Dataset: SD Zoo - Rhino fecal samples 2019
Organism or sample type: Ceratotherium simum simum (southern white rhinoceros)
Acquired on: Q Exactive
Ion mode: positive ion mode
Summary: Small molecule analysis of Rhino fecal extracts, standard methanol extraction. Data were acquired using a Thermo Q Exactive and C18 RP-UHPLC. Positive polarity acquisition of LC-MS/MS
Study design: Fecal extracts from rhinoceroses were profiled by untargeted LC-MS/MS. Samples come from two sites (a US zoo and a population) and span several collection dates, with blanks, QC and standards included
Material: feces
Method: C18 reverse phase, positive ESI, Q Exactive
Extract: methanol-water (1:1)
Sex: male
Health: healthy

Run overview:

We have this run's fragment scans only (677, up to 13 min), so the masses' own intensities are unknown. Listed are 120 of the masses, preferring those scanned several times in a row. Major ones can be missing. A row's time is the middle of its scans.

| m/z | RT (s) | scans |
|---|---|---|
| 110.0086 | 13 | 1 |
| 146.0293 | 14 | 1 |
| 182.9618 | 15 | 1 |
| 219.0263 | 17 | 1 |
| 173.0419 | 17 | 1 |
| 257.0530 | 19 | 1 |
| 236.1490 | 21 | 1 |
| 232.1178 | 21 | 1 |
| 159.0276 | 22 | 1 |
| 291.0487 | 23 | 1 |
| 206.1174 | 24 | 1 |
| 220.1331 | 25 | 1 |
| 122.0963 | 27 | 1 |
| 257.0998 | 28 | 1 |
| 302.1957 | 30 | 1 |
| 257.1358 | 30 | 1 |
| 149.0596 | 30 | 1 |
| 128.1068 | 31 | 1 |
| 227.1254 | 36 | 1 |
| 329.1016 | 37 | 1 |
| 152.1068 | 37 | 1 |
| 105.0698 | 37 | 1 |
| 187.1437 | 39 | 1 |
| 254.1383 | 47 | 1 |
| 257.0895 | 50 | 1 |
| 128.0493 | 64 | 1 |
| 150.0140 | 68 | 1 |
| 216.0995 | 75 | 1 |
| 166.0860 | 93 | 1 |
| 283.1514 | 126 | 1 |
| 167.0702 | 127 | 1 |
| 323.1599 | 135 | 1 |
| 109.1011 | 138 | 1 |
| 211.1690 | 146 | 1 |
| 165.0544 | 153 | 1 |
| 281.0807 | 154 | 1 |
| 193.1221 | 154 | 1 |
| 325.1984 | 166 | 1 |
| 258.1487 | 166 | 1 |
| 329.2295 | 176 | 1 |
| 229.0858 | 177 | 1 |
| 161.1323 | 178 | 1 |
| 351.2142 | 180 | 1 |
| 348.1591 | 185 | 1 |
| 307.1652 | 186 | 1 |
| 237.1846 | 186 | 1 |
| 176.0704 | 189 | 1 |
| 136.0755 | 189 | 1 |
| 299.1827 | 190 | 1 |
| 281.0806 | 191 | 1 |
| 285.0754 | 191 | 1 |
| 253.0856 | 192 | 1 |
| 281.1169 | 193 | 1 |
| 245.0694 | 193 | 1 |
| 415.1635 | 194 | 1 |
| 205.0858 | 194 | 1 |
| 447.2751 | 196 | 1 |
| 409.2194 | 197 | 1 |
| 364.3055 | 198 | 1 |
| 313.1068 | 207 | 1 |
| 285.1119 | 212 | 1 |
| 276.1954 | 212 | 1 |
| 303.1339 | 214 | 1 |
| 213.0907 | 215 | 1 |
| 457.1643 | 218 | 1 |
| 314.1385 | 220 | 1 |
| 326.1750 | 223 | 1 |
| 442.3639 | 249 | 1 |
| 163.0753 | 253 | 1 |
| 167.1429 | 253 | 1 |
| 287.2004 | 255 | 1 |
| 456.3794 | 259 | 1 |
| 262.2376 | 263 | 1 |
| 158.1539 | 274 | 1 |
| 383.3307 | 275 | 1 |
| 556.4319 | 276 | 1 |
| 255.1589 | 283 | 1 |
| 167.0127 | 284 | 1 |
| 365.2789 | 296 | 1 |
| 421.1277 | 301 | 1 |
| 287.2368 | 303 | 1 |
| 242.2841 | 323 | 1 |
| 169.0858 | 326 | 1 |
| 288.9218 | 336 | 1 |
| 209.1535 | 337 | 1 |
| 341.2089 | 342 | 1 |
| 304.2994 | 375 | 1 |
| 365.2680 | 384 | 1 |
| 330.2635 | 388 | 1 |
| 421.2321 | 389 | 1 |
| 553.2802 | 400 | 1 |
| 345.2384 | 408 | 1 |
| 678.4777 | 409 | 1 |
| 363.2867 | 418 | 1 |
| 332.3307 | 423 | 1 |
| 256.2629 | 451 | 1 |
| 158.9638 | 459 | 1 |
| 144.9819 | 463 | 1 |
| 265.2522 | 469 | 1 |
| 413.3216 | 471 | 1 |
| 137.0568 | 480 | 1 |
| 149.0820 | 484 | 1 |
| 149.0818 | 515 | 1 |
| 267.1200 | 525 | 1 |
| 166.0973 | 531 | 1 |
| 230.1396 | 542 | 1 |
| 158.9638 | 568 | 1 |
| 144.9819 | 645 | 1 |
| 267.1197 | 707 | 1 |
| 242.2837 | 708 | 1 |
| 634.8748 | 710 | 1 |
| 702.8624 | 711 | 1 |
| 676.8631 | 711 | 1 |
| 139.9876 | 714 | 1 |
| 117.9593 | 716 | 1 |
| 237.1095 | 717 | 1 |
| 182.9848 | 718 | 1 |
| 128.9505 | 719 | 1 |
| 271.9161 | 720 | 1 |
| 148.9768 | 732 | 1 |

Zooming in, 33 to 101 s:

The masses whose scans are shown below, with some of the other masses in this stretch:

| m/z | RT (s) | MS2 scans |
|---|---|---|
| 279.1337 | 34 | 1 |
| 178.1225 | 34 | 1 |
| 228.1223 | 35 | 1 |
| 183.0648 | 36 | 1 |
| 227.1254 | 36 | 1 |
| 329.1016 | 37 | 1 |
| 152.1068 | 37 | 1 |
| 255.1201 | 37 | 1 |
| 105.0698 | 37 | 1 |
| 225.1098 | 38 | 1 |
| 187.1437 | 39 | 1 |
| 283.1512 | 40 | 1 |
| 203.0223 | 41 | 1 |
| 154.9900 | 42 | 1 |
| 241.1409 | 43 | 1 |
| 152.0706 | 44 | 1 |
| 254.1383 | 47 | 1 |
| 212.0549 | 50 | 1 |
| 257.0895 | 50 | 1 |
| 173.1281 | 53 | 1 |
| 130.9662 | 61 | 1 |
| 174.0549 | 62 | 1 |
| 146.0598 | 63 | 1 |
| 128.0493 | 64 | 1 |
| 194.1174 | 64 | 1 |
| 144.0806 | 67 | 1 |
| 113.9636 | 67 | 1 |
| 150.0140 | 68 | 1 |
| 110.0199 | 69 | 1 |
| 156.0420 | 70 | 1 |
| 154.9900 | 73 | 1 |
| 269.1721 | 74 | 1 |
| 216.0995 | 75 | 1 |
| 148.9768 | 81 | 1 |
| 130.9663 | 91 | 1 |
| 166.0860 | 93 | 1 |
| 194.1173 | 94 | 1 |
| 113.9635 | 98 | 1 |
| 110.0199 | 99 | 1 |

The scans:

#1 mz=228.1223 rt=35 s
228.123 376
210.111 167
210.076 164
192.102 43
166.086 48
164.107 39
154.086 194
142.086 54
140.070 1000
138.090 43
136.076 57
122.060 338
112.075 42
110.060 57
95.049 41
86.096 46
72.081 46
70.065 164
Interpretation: Likely formula C11H17NO4 ([M+H]+, ion C11H18NO4+).
Fragment ions: 70.065 = C4H8N+ | 72.081 = C4H10N+ | 86.096 = C5H12N+ | 95.049 = C6H7O+ | 110.060 = C6H8NO+ | 112.075 = C6H10NO+ | 122.060 = C7H8NO+ | 136.076 = C8H10NO+ (C3H8O3 lost) | 138.090 = C8H12NO+ (C3H6O3 lost) | 140.070 = C7H10NO2+ (C4H8O2 lost) | 142.086 = C7H12NO2+ (C4H6O2 lost) | 154.086 = C8H12NO2+ (C3H6O2 lost) | 166.086 = C9H12NO2+ (C2H6O2 lost) | 192.102 = C11H14NO2+ (2 H2O lost) | 210.111 = C11H16NO3+ (H2O lost) | 228.123 = precursor

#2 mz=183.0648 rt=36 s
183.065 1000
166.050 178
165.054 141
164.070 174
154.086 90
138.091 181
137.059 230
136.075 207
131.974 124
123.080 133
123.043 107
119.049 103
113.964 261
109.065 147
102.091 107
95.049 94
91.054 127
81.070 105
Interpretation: The ion is C9H11O4+.

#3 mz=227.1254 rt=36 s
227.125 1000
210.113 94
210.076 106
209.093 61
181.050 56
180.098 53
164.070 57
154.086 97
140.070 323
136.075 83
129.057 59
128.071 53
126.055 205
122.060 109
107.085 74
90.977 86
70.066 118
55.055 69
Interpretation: Fragments with one fitting formula: 154.086 C8H12NO2+, 70.066 C4H8N+, 55.055 C4H7+.

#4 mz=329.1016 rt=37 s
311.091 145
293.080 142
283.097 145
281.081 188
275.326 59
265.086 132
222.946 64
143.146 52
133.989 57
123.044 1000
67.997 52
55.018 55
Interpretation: The ion is C18H17O6+.
Candidates, with the chance of each: O=C1OCC2C1Cc1cc(O)c(O)cc1C2c1ccc(O)c(O)c1 as [M+H]+, p=13% | O=C1OCC(C(O)c2ccc(O)c(O)c2)C1Cc1ccc(O)c(O)c1 as [M+H-H2O]+, p=9% | Americanin D, O=CC=Cc1cc(O)c2c(c1)C(CO)C(c1ccc(O)c(O)c1)O2 as [M+H]+, p=5% | none of these, p=73%
Fragment ions: 55.018 = C3H3O+ | 123.044 = C7H7O2+ | 265.086 = C17H13O3+ (CH2O2 + H2O lost) | 281.081 = C17H13O4+ (CH4O2 lost) | 283.097 = C17H15O4+ (CH2O2 lost) | 293.080 = C18H13O4+ (2 H2O lost) | 311.091 = C18H15O5+ (H2O lost)

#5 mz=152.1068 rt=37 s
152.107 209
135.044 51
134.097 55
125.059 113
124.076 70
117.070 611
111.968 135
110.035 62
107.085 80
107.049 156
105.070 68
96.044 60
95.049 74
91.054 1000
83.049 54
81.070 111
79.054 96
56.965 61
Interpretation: The ion is C9H14NO+. Likely class: Benzene and substituted derivatives.
Fragment ions: 79.054 = C6H7+ (C3H7NO lost) | 81.070 = C6H9+ (C3H5NO lost) | 83.049 = C5H7O+ (C4H7N lost) | 91.054 = C7H7+ (C2H7NO lost) | 95.049 = C6H7O+ (C3H7N lost) | 96.044 = C5H6NO+ (C4H8 lost) | 105.070 = C8H9+ (CH5NO lost) | 107.049 = C7H7O+ (C2H7N lost) | 107.085 = C8H11+ (CH3NO lost) | 117.070 = C9H9+ (H2O + NH3 lost) | 124.076 = C7H10NO+ (C2H4 lost) | 134.097 = C9H12N+ (H2O lost) | 152.107 = precursor

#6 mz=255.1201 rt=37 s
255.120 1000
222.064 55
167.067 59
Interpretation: Best ion formula, uncertain: C11H20NaO5+. This ion alone may not settle the call.

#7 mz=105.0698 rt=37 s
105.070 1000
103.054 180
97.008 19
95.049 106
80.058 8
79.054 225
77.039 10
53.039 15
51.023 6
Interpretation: The ion is C8H9+.

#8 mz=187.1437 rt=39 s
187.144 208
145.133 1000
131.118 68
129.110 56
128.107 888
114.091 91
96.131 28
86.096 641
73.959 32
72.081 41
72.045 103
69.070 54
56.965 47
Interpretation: N-(5-acetamidopentyl)acetamide, C9H18N2O2, [M+H]+, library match (level 2). SMILES CC(=O)NCCCCCNC(C)=O Isomers are not excluded. Compound class: Organic acids and derivatives / Carboxylic acids and derivatives.
Fragment ions: 69.070 = C5H9+ | 72.045 = C3H6NO+ | 72.081 = C4H10N+ | 86.096 = C5H12N+ | 114.091 = C6H12NO+ (*CCCCNC(C)=O) | 128.107 = C7H14NO+ (*CCCCCNC(C)=O) | 131.118 = C6H15N2O+ (C3H4O lost) | 145.133 = C7H17N2O+ (C2H2O lost) | 187.144 = precursor

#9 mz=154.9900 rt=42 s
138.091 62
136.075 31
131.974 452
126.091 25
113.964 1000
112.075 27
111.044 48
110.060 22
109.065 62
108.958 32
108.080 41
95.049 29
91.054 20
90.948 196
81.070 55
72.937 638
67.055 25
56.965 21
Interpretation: Reads as inorganic or metal-containing ion.

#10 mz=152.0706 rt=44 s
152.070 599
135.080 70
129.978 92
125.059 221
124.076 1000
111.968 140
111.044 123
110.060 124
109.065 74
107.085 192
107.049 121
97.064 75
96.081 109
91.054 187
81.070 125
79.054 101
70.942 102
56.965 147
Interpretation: The ion is C8H10NO2+.
Fragment ions: 79.054 = C6H7+ (C2H3NO2 lost) | 81.070 = C6H9+ (C2HNO2 lost) | 91.054 = C7H7+ (CH3NO2 lost) | 96.081 = C6H10N+ (C2O2 lost) | 97.064 = C6H9O+ (C2HNO lost) | 107.049 = C7H7O+ (CH3NO lost) | 109.065 = C7H9O+ (HNCO lost) | 110.060 = C6H8NO+ (C2H2O lost) | 111.044 = C6H7O2+ (C2H3N lost) | 124.076 = C7H10NO+ (CO lost) | 125.059 = C7H9O2+ (HCN lost) | 152.070 = precursor

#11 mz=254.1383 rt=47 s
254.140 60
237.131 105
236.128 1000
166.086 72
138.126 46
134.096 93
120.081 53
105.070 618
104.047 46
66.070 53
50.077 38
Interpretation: Likely formula C13H19NO4 ([M+H]+, ion C13H20NO4+). Likely class: Benzene and substituted derivatives.
Fragment ions: 105.070 = C8H9+ | 120.081 = C8H10N+ | 134.096 = C9H12N+ | 166.086 = C9H12NO2+ (C4H8O2 lost) | 236.128 = C13H18NO3+ (H2O lost) | 254.140 = precursor

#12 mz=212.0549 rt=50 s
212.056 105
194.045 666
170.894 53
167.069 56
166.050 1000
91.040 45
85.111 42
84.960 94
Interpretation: Likely formula C9H9NO5 ([M+H]+, ion C9H10NO5+).
Candidates for C9H9NO5 [M+H]+, with the chance of each: DIMBOA, COc1ccc2c(c1)OC(O)C(=O)N2O, p=35% | 4-(3,5-dihydroxy-2-pyridinyl)-4-oxobutanoic acid, O=C(O)CCC(=O)c1ncc(O)cc1O, p=4% | O=C(O)CNc1cc(C(=O)O)ccc1O (in silico), p=3% | none of these, p=58%
Fragment ions: 166.050 = C8H8NO3+ (CH2O2 lost) | 194.045 = C9H8NO4+ (H2O lost) | 212.056 = precursor

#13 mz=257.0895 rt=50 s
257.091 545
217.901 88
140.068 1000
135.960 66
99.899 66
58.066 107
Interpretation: Best ion formula, uncertain: C12H14N2NaO3+.

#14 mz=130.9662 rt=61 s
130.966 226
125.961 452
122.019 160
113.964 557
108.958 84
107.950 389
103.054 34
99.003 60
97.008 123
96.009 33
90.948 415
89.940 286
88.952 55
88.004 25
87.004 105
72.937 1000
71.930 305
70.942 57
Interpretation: Probably not a sample metabolite as such: iron adduct ion, FeC2H5NO2+.

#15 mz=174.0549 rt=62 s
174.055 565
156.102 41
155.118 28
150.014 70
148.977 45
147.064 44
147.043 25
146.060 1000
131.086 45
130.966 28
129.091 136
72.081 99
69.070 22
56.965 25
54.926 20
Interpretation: Likely formula C10H7NO2 ([M+H]+, ion C10H8NO2+). A better scan would help confirm this.
Candidates for C10H7NO2 [M+H]+, with the chance of each: 2-quinolinecarboxylic acid, O=C(O)c1ccc2ccccc2n1, p=44% | none of these, p=56%
Fragment ions: 146.060 = C9H8NO+ (CO lost) | 174.055 = precursor

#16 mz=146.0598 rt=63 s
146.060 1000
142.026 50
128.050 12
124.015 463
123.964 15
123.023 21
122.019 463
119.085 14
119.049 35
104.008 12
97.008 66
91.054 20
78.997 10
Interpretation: The ion is C9H8NO+.

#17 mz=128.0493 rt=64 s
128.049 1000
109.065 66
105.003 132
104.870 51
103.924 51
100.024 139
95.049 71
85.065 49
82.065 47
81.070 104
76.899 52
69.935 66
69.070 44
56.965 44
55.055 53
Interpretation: The ion is C9H6N+. This ion alone may not settle the call.

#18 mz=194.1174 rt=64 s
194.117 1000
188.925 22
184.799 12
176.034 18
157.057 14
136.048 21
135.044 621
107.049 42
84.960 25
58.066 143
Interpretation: [M]+ of C11H16NO2; best candidate, uncertain: (4-carboxyphenyl)methyl-trimethylazanium, C[N+](C)(C)Cc1ccc(C(=O)O)cc1.
Candidates for C11H16NO2 [M]+, with the chance of each: (4-carboxyphenyl)methyl-trimethylazanium, C[N+](C)(C)Cc1ccc(C(=O)O)cc1, p=57% | (3-carboxyphenyl)methyl-trimethylazanium, C[N+](C)(C)Cc1cccc(C(=O)O)c1, p=6% | none of these, p=37%
Fragment ions: 58.066 = C3H8N+ | 107.049 = C7H7O+ (C4H9NO lost) | 135.044 = C8H7O2+ (C3H9N lost) | 194.117 = precursor

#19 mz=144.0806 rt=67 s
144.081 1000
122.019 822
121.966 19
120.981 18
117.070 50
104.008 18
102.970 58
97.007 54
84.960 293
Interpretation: Best ion formula, uncertain: C10H10N+. Possibly formed in the source. Some main peaks are unassigned, so the spectrum may be mixed.

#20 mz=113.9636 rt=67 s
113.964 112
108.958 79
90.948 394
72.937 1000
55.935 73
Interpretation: Probably not a sample metabolite as such: iron adduct ion, FeC2H4NO+.

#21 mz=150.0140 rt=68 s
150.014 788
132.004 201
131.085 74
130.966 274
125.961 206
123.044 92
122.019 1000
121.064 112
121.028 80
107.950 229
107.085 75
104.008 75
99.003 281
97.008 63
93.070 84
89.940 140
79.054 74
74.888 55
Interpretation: Mass differences fit H2O to 132.004, CO to 122.019.

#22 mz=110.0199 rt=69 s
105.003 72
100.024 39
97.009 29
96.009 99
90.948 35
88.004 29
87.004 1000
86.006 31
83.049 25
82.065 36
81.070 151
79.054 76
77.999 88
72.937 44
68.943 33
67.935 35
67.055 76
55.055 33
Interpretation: Reads as inorganic or metal-containing ion. A better scan would help confirm this.

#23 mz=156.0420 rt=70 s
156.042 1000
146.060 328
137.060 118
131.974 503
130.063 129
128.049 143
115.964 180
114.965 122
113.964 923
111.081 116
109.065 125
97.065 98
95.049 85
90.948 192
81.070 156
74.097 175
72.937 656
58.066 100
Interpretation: Best ion formula, uncertain: C8H7NNaO+. This ion alone may not settle the call. Some main peaks are unassigned, so the spectrum may be mixed.

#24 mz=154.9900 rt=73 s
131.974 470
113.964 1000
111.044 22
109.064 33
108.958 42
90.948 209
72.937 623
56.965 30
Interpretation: Reads as inorganic or metal-containing ion.

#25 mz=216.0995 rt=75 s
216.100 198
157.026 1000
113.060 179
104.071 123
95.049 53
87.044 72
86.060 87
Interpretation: Likely formula C11H15NO2 ([M+Na]+, ion C11H15NNaO2+). A better scan would help confirm this.
Fragment ions: 86.060 = C4H8NO+ | 87.044 = C4H7O2+ | 95.049 = C6H7O+ | 104.071 = C4H10NO2+ | 113.060 = C6H9O2+ | 157.026 = C8H6NaO2+ (C3H9N lost) | 216.100 = precursor

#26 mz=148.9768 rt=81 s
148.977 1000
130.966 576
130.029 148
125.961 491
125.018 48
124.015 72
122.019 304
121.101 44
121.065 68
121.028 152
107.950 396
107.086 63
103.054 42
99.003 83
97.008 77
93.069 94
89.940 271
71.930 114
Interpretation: Reads as inorganic or metal-containing ion.

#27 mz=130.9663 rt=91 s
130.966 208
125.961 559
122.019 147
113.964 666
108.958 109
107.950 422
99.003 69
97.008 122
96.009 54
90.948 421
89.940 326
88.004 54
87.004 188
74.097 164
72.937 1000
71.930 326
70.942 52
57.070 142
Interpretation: Reads as inorganic or metal-containing ion.

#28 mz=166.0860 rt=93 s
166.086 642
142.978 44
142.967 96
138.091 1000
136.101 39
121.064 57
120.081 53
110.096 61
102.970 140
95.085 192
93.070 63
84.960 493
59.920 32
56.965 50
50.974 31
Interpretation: The ion is C9H12NO2+.
Fragment ions: 93.070 = C7H9+ (C2H3NO2 lost) | 95.085 = C7H11+ (C2HNO2 lost) | 110.096 = C7H12N+ (C2O2 lost) | 120.081 = C8H10N+ (CH2O2 lost) | 121.064 = C8H9O+ (CH3NO lost) | 138.091 = C8H12NO+ (CO lost) | 166.086 = precursor

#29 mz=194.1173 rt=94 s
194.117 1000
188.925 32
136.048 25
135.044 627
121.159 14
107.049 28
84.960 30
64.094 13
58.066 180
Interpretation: [M]+ of C11H16NO2; best candidate, uncertain: (4-carboxyphenyl)methyl-trimethylazanium, C[N+](C)(C)Cc1ccc(C(=O)O)cc1.
Candidates for C11H16NO2 [M]+, with the chance of each: (4-carboxyphenyl)methyl-trimethylazanium, C[N+](C)(C)Cc1ccc(C(=O)O)cc1, p=57% | (3-carboxyphenyl)methyl-trimethylazanium, C[N+](C)(C)Cc1cccc(C(=O)O)c1, p=6% | none of these, p=37%
Fragment ions: 58.066 = C3H8N+ | 107.049 = C7H7O+ (C4H9NO lost) | 135.044 = C8H7O2+ (C3H9N lost) | 194.117 = precursor

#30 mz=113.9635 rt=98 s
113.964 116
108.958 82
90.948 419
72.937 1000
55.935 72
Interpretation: Reads as inorganic or metal-containing ion.

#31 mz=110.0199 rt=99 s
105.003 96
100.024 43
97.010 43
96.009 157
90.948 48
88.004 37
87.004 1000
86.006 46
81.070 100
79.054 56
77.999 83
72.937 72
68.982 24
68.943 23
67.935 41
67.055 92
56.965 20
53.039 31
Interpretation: Reads as inorganic or metal-containing ion. A better scan would help confirm this.

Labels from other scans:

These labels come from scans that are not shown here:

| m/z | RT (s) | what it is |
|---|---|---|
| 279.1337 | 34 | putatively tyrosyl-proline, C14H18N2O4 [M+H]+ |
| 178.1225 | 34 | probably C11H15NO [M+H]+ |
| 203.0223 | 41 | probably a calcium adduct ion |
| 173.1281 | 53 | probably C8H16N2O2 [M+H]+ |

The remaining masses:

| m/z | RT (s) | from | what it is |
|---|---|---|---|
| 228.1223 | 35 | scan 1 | probably C11H17NO4 [M+H]+ |
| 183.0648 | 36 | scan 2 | probably C9H11O4+ |
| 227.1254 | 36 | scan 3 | no label |
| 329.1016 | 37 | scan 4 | C18H17O6+ |
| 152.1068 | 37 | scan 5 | C9H14NO+ |
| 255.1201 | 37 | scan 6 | tentatively C11H20NaO5+ |
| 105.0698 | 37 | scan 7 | probably C8H9+ |
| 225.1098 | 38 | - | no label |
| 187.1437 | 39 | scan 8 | putatively N-(5-acetamidopentyl)acetamide, C9H18N2O2 [M+H]+ |
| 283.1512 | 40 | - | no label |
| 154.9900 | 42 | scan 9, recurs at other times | probably an inorganic or metal-containing ion (perhaps background, or a peak's tail) |
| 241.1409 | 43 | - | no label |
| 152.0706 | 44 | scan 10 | C8H10NO2+ |
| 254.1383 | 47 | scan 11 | probably C13H19NO4 [M+H]+ |
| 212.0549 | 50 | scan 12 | probably C9H9NO5 [M+H]+ |
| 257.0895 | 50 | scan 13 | tentatively C12H14N2NaO3+ |
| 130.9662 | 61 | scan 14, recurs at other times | probably an iron adduct ion (perhaps background, or a peak's tail) |
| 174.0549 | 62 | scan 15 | probably C10H7NO2 [M+H]+ |
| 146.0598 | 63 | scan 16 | probably C9H8NO+ |
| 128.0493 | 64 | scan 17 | probably C9H6N+ |
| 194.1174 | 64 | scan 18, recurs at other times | tentatively (4-carboxyphenyl)methyl-trimethylazanium, C11H16NO2 [M]+, usually a lab contaminant (perhaps background, or a peak's tail) |
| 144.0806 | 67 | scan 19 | tentatively C10H10N+ (the spectrum may be mixed) |
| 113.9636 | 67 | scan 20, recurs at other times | probably an iron adduct ion (perhaps background, or a peak's tail) |
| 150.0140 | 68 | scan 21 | no label |
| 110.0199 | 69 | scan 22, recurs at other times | probably an inorganic or metal-containing ion (perhaps background, or a peak's tail) |
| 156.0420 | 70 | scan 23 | tentatively C8H7NNaO+ (the spectrum may be mixed) |
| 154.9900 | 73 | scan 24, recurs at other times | probably an inorganic or metal-containing ion (perhaps background, or a peak's tail) |
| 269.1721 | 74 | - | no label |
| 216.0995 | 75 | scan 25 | probably C11H15NO2 [M+Na]+ |
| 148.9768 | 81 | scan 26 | probably an inorganic or metal-containing ion |
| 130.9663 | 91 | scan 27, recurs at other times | probably an inorganic or metal-containing ion (perhaps background, or a peak's tail) |
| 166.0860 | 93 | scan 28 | C9H12NO2+ |
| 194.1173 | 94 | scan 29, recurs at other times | tentatively (4-carboxyphenyl)methyl-trimethylazanium, C11H16NO2 [M]+, usually a lab contaminant (perhaps background, or a peak's tail) |
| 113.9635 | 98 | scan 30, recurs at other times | probably an inorganic or metal-containing ion (perhaps background, or a peak's tail) |
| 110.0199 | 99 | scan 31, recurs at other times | probably an inorganic or metal-containing ion (perhaps background, or a peak's tail) |